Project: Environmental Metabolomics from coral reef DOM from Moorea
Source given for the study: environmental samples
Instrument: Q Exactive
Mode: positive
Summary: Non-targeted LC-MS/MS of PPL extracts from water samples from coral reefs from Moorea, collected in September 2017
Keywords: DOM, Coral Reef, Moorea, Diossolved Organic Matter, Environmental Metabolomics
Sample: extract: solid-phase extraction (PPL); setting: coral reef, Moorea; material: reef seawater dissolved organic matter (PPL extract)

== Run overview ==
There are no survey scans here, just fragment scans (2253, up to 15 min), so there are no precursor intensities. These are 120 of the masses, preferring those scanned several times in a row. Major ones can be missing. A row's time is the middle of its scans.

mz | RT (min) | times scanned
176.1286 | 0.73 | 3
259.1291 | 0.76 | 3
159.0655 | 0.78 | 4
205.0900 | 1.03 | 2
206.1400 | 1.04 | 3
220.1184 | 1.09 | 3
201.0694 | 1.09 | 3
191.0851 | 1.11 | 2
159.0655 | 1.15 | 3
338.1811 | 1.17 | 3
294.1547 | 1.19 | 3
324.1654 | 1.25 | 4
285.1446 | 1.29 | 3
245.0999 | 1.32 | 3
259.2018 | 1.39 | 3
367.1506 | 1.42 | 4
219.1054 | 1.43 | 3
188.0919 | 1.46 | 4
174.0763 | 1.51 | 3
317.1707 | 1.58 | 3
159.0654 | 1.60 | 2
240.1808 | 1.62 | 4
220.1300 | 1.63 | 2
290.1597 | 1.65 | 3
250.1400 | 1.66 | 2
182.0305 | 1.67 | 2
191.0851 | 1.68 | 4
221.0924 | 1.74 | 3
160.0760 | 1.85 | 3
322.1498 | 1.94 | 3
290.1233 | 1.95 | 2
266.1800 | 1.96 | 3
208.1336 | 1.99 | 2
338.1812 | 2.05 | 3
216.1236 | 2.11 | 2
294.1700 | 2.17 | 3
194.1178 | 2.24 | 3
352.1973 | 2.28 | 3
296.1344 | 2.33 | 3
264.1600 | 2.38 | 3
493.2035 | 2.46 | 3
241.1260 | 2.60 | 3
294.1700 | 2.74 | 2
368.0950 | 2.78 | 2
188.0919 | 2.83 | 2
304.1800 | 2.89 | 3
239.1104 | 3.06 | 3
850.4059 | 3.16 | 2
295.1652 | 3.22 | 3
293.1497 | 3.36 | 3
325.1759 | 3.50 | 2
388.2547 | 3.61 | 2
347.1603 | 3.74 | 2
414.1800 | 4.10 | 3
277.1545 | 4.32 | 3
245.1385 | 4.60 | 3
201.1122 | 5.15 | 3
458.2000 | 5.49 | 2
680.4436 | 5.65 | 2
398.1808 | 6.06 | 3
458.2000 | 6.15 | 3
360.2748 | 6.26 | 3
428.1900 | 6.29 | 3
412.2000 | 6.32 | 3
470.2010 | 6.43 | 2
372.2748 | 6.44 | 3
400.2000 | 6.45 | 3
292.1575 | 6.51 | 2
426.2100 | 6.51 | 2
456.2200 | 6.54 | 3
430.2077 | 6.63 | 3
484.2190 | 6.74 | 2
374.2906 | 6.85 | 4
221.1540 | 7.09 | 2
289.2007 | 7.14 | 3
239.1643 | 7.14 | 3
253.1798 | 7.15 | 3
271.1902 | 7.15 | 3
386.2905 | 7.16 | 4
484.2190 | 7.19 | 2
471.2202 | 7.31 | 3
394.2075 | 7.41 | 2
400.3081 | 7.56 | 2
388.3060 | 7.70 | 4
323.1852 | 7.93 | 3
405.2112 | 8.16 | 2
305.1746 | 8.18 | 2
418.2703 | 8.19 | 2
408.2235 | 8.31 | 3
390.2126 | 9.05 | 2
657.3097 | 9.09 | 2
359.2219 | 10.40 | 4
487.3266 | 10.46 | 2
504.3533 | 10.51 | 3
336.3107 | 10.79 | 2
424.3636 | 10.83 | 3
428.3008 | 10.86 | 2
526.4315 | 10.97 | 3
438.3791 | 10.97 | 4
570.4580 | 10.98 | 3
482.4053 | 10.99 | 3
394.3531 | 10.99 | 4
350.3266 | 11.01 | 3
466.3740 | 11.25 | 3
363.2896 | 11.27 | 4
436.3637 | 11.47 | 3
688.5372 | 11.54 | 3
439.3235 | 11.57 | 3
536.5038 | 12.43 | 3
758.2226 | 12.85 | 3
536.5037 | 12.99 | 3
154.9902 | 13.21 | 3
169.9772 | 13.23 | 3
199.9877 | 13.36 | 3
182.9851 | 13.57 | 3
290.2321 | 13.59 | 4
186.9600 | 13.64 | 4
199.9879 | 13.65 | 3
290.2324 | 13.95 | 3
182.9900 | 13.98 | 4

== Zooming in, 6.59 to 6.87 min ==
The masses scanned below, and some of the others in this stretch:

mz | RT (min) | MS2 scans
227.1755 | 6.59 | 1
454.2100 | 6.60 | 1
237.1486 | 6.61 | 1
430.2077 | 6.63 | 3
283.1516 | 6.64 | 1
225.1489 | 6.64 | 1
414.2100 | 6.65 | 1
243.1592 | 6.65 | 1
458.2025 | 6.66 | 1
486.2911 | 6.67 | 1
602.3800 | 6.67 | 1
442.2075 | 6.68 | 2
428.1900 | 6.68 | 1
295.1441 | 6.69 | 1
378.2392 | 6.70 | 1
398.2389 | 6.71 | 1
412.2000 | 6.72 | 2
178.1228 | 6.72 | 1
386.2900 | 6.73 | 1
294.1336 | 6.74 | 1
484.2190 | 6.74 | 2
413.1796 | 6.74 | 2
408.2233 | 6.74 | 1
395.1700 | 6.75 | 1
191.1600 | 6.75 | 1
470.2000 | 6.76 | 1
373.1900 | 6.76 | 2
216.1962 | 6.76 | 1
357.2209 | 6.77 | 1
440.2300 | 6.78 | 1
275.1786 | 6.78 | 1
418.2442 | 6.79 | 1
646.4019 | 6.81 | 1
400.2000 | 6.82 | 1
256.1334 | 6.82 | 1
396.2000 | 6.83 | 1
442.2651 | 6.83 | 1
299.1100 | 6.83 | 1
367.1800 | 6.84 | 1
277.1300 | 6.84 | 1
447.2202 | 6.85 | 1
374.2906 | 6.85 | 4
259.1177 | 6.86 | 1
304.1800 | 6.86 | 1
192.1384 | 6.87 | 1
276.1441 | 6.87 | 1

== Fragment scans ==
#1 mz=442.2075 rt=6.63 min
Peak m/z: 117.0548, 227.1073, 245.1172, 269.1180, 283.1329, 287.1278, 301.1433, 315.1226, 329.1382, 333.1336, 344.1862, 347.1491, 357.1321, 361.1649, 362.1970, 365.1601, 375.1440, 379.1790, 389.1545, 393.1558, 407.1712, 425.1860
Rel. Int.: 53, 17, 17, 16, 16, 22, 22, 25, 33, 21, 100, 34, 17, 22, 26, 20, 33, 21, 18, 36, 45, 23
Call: Composition C21H32NO9+; not identified further. Confidence 1.00.

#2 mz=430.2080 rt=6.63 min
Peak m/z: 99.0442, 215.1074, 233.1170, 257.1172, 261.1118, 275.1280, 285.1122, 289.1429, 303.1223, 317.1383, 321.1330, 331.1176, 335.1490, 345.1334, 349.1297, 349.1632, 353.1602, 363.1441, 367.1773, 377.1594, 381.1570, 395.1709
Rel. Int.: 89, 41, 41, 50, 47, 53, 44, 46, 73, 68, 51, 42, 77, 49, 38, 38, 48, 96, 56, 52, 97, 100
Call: Ion C20H32NO9+, likely [M+NH4]+ of C20H28O9; structure open. Confidence 0.95.

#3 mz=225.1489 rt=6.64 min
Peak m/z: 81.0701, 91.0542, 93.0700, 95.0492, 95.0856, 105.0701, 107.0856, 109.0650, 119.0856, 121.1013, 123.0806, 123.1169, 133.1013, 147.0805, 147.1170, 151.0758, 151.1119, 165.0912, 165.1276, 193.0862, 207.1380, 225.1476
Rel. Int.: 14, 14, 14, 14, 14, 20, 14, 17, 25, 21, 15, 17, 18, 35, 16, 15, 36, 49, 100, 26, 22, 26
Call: Composition C13H21O3+; not identified further. Confidence 1.00.

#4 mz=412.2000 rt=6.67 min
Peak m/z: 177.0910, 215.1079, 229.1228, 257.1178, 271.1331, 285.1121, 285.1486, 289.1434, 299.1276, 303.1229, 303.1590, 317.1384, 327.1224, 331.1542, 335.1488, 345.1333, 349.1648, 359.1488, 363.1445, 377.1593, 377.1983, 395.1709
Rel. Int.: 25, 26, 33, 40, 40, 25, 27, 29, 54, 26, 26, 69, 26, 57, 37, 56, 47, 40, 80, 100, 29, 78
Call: No confident match or formula.

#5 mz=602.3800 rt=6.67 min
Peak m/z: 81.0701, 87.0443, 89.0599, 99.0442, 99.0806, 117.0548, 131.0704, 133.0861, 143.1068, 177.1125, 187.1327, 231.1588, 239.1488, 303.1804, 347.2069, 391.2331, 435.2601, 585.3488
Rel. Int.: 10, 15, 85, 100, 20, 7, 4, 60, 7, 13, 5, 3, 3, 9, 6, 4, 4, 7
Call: By mass alone: 133.0861 C6H13O3+, 99.0806 C6H11O+, 99.0442 C5H7O2+, 89.0599 C4H9O2+, 87.0443 C4H7O2+. Ranked ion formulas (unconfirmed): C29H58NNaO8P+ 0.32.

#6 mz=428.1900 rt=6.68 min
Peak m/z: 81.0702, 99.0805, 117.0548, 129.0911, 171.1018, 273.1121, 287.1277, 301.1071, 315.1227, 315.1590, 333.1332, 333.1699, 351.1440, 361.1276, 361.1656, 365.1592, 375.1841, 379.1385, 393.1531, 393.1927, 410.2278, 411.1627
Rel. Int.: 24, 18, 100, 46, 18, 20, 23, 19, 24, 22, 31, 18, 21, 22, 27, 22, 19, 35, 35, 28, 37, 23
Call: Ion C20H30NO9+, likely [M+NH4]+ of C20H26O9; structure open. Confidence 0.94.

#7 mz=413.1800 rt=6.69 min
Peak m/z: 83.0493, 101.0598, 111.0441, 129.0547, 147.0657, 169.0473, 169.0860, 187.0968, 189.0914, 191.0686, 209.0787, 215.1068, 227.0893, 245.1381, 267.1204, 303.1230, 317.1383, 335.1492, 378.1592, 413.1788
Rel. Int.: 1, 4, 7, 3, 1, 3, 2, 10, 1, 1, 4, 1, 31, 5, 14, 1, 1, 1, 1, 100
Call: Ion C18H30NaO9+, likely [M+Na]+ of C18H30O9; structure open. Confidence 0.95.

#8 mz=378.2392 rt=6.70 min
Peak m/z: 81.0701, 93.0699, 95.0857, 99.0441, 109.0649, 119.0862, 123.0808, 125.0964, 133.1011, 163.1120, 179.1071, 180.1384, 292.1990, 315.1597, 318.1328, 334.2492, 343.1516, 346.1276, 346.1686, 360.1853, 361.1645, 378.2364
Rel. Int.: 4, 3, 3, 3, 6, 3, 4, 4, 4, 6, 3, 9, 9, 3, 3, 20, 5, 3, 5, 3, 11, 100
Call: Neutral losses: CO2 to 334.2492. By mass alone: 163.1120 C11H15O+, 133.1011 C10H13+, 125.0964 C8H13O+, 123.0808 C8H11O+, 109.0649 C7H9O+.

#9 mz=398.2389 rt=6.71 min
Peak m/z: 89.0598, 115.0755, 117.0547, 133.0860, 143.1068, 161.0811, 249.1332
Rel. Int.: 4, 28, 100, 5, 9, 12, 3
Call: Ion C17H36NO9+, likely [M+NH4]+ of C17H32O9; structure open. Confidence 0.94. Class: Carboxylic acids and derivatives.
Possible structures for C17H32O9 [M+NH4]+ (probability): 0.44 C=COCCOCCOCCOCCOCCOCCOCC(=O)OC; 0.05 C=COCCOCCOCCOCCOCCOCCOCCC(=O)O; 0.03 CCCC(=O)OCCOCCOCCOCCOCCOCC(=O)OC; 0.48 none of these

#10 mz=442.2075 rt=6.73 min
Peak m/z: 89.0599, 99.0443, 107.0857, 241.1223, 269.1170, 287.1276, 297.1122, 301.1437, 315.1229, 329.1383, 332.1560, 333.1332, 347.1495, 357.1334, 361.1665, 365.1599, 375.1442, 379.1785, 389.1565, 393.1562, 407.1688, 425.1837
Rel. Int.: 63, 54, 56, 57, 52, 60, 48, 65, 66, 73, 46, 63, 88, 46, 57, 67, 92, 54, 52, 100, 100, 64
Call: Ion C21H32NO9+, likely [M+NH4]+ of C21H28O9; structure open. Confidence 0.95.

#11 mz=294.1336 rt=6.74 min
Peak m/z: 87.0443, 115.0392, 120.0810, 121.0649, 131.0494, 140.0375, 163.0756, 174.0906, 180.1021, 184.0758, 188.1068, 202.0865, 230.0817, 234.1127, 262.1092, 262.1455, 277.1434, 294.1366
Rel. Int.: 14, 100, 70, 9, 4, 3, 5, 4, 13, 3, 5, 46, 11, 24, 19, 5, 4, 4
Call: Neutral losses: C2H4O2 to 234.1127. Likely COC(=O)CCC(=O)NC(Cc1ccccc1)C(=O)OC (C15H19NO5, [M+H]+). Confidence 0.73. Class: Carboxylic acids and derivatives.
Possible structures for C15H19NO5 [M+H]+ (probability): 0.73 COC(=O)CCC(=O)NC(Cc1ccccc1)C(=O)OC; 0.27 none of these

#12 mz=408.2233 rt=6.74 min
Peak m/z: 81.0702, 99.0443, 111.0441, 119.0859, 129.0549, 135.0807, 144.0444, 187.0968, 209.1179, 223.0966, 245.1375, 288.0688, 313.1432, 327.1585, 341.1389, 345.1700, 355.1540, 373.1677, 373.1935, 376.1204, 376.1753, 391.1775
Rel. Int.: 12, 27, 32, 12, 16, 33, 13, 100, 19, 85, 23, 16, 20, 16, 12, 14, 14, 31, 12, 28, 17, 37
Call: Appears at about the same time as scan 7, and the two masses fit one molecule, C18H30O9, as [M+Na]+ there and [M+NH4]+ here. So this ion is probably C18H34NO9+.

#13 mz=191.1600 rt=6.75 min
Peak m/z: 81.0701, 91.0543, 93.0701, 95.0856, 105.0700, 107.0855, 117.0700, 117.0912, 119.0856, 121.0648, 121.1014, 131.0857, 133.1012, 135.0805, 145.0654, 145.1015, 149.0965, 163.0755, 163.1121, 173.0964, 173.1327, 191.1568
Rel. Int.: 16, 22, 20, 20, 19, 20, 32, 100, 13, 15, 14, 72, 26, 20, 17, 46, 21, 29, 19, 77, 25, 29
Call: Unassigned.

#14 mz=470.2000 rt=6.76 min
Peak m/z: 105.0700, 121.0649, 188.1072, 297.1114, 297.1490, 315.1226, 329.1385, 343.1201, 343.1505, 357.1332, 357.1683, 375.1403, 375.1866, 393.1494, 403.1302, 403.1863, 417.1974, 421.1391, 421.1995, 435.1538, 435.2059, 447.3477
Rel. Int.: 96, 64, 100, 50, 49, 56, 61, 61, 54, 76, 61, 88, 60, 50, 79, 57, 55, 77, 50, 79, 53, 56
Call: Composition C22H32NO10+; not identified further. A better scan would help confirm this.

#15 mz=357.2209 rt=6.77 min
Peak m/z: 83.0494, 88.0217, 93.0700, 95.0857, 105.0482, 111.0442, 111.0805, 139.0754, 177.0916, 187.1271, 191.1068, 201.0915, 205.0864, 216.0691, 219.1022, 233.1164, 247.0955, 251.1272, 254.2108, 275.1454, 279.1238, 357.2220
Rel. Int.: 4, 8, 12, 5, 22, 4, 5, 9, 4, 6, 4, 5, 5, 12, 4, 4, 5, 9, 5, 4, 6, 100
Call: Ion formula probably C18H33N2O3S+. Confidence 0.65.

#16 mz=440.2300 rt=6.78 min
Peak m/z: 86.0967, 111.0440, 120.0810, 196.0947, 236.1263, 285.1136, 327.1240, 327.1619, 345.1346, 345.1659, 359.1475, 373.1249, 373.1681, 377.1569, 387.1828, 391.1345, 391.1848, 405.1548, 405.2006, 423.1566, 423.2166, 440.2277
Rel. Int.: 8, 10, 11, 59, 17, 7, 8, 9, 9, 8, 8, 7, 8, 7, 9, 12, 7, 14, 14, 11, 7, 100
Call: Composition C22H34NO8+; not identified further. A better scan would help confirm this.

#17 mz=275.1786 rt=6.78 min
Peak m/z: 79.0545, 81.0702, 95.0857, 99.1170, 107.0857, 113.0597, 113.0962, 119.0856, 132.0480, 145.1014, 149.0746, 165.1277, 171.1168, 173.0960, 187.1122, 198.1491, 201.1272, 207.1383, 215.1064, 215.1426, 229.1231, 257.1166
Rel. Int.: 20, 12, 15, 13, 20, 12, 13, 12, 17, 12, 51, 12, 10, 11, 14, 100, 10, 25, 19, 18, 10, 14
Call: Ion formula probably C13H27N2O2S+. Another ion of the same compound would help confirm this. Confidence 0.75.

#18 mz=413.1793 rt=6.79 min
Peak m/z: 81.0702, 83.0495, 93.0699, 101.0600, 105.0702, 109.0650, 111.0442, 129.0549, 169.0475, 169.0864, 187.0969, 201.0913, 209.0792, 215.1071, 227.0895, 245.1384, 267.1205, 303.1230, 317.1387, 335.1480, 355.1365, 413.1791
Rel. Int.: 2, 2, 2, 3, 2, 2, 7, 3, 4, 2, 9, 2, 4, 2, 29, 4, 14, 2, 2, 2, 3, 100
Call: Neutral losses: C6H10O4 to 267.1205. Fragments: 267.1205 C12H20NaO5+, 227.0895 C9H16NaO5+. Ion C18H30NaO9+, likely [M+Na]+ of C18H30O9; structure open. Confidence 0.89.

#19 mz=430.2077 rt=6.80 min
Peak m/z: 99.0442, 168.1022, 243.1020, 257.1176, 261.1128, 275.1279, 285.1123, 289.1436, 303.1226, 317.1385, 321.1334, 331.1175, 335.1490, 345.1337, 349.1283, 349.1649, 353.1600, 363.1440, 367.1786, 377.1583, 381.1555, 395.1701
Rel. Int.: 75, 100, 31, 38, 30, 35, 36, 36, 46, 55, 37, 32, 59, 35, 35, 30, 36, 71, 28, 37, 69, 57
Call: Composition C20H32NO9+; not identified further. Confidence 1.00.

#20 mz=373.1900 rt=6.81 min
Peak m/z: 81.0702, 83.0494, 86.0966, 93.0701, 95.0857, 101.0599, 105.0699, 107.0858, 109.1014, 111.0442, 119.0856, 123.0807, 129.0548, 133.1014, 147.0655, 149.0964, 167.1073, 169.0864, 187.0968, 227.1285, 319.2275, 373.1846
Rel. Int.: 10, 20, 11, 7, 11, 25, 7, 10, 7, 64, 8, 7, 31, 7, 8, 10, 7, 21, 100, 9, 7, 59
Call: The ion at 187.0968 would be the monomer if this is a proton-bound dimer. By mass alone: 169.0864 C9H13O3+, 129.0548 C6H9O3+, 111.0442 C6H7O2+, 101.0599 C5H9O2+, 83.0494 C5H7O+.

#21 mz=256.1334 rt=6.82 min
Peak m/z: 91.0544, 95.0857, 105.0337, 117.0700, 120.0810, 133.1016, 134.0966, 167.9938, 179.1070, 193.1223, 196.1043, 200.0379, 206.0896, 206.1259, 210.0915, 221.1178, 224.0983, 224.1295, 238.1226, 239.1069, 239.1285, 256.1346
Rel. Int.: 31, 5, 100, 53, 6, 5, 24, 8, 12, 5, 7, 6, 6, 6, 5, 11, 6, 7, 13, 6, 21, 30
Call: Ion C16H18NO2+, likely [M+H]+ of C16H17NO2; structure open. Confidence 0.97. Class: Benzene and substituted derivatives.
Possible structures for C16H17NO2 [M+H]+ (probability): 0.11 N-Benzoyl-L-phenylalaninol, O=C(NC(CO)Cc1ccccc1)c1ccccc1; 0.89 none of these

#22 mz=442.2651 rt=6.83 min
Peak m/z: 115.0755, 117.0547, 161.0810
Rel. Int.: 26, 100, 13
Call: Ion C19H40NO10+, likely [M+NH4]+ of C19H36O10; structure open. Confidence 0.97.
Possible structures (probability): 0.46 C=COCCOCCOCCOCCOCCOCCOCCOCC(=O)OC as [M+NH4]+; 0.06 NCCOCCOCCOCCOCCOCCOCCOCCOCCC(=O)O as [M+H]+; 0.04 C=COCCOCCOCCOCCOCCOCCOCCOCCC(=O)O as [M+NH4]+; 0.04 COC(=O)COCCOCCOCCOCCOCCOCCOCCOCCN as [M+H]+; 0.03 COC(=O)COCCOCCOCCOCCOCCOCC(=O)OC(C)(C)C as [M+NH4]+; 0.37 none of these

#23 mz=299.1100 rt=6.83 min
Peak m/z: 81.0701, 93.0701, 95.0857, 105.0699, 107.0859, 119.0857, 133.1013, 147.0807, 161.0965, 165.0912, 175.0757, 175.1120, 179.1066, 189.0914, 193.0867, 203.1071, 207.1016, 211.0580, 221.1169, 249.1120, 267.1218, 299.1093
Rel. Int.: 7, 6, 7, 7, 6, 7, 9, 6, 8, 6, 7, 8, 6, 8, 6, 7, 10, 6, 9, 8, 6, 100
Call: Ion formula probably C12H20NaO7+. Another ion of the same compound would help confirm this. Confidence 0.77.

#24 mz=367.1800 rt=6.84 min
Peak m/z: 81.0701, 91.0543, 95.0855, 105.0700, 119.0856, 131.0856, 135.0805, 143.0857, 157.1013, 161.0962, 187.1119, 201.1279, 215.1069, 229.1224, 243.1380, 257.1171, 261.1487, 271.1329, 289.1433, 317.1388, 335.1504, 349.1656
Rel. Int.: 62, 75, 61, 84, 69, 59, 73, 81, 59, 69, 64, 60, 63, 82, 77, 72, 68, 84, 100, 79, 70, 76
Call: Probably not a sample metabolite as such: calcium adduct ion, CaC18H31O5+. Confidence 0.52.

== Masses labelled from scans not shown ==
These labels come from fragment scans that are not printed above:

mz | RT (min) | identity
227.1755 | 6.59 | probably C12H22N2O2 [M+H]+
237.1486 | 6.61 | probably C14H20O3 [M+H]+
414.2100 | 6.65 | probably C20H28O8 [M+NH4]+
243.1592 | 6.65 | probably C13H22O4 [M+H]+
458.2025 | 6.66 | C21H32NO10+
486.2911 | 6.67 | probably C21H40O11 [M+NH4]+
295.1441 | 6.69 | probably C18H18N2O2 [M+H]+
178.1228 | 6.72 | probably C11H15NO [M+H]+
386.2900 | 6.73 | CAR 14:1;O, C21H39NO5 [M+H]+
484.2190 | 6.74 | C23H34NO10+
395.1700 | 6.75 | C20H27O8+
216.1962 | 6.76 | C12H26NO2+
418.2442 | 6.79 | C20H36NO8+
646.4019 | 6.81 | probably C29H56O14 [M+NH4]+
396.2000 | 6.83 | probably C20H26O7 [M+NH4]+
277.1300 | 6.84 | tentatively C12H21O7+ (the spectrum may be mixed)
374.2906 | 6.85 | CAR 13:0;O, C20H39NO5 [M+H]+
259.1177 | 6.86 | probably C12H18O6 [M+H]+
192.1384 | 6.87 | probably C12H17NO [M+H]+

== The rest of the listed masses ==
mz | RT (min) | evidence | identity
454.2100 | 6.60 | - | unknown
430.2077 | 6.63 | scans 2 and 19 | probably C20H28O9 [M+NH4]+
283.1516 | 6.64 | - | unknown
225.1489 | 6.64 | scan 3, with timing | probably [M+H-H2O]+ of the molecule that gives 243.1592 (C13H22O4)
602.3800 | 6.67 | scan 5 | unknown
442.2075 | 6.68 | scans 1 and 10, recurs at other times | probably C21H28O9 [M+NH4]+ (perhaps background, or a peak's tail)
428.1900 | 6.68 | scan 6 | probably C20H26O9 [M+NH4]+
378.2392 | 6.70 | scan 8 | unknown
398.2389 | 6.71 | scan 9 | probably C17H32O9 [M+NH4]+, in a PEG-type series, so probably a contaminant
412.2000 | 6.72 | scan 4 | unknown
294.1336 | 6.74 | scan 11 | likely COC(=O)CCC(=O)NC(Cc1ccccc1)C(=O)OC, C15H19NO5 [M+H]+
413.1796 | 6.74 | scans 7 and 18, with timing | probably [M+Na]+ of the molecule that gives 408.2233 (C18H30O9)
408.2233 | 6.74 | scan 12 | probably C18H30O9 [M+NH4]+
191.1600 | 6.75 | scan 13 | unknown
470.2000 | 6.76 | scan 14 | probably C22H32NO10+
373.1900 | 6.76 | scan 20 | unknown
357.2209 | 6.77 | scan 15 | tentatively C18H33N2O3S+
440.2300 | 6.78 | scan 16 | probably C22H34NO8+
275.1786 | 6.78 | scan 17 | tentatively C13H27N2O2S+
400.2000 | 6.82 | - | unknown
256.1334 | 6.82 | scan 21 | probably C16H17NO2 [M+H]+
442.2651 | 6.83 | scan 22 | probably C19H36O10 [M+NH4]+, in a PEG-type series, so probably a contaminant
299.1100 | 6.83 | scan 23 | tentatively C12H20NaO7+
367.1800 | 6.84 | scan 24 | probably a calcium adduct ion
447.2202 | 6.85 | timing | probably [M+Na]+ of the molecule that gives 442.2651 (C19H36O10), in a PEG-type series, so probably a contaminant
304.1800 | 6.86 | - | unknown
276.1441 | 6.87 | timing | probably [M+NH4]+ of the molecule that gives 259.1177 (C12H18O6)

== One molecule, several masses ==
- At 6.65 min, 2 masses probably come from one molecule, C13H22O4: 243.1592 [M+H]+ and 225.1489 [M+H-H2O]+.
- At 6.74 min, 2 masses probably come from one molecule, C18H30O9: 408.2233 [M+NH4]+ and 413.1796 [M+Na]+.
- At 6.83 min, 2 masses probably come from one molecule, C19H36O10, in a PEG-type series, so probably a contaminant: 442.2651 [M+NH4]+ and 447.2202 [M+Na]+.
- At 6.86 min, 2 masses probably come from one molecule, C12H18O6: 259.1177 [M+H]+ and 276.1441 [M+NH4]+.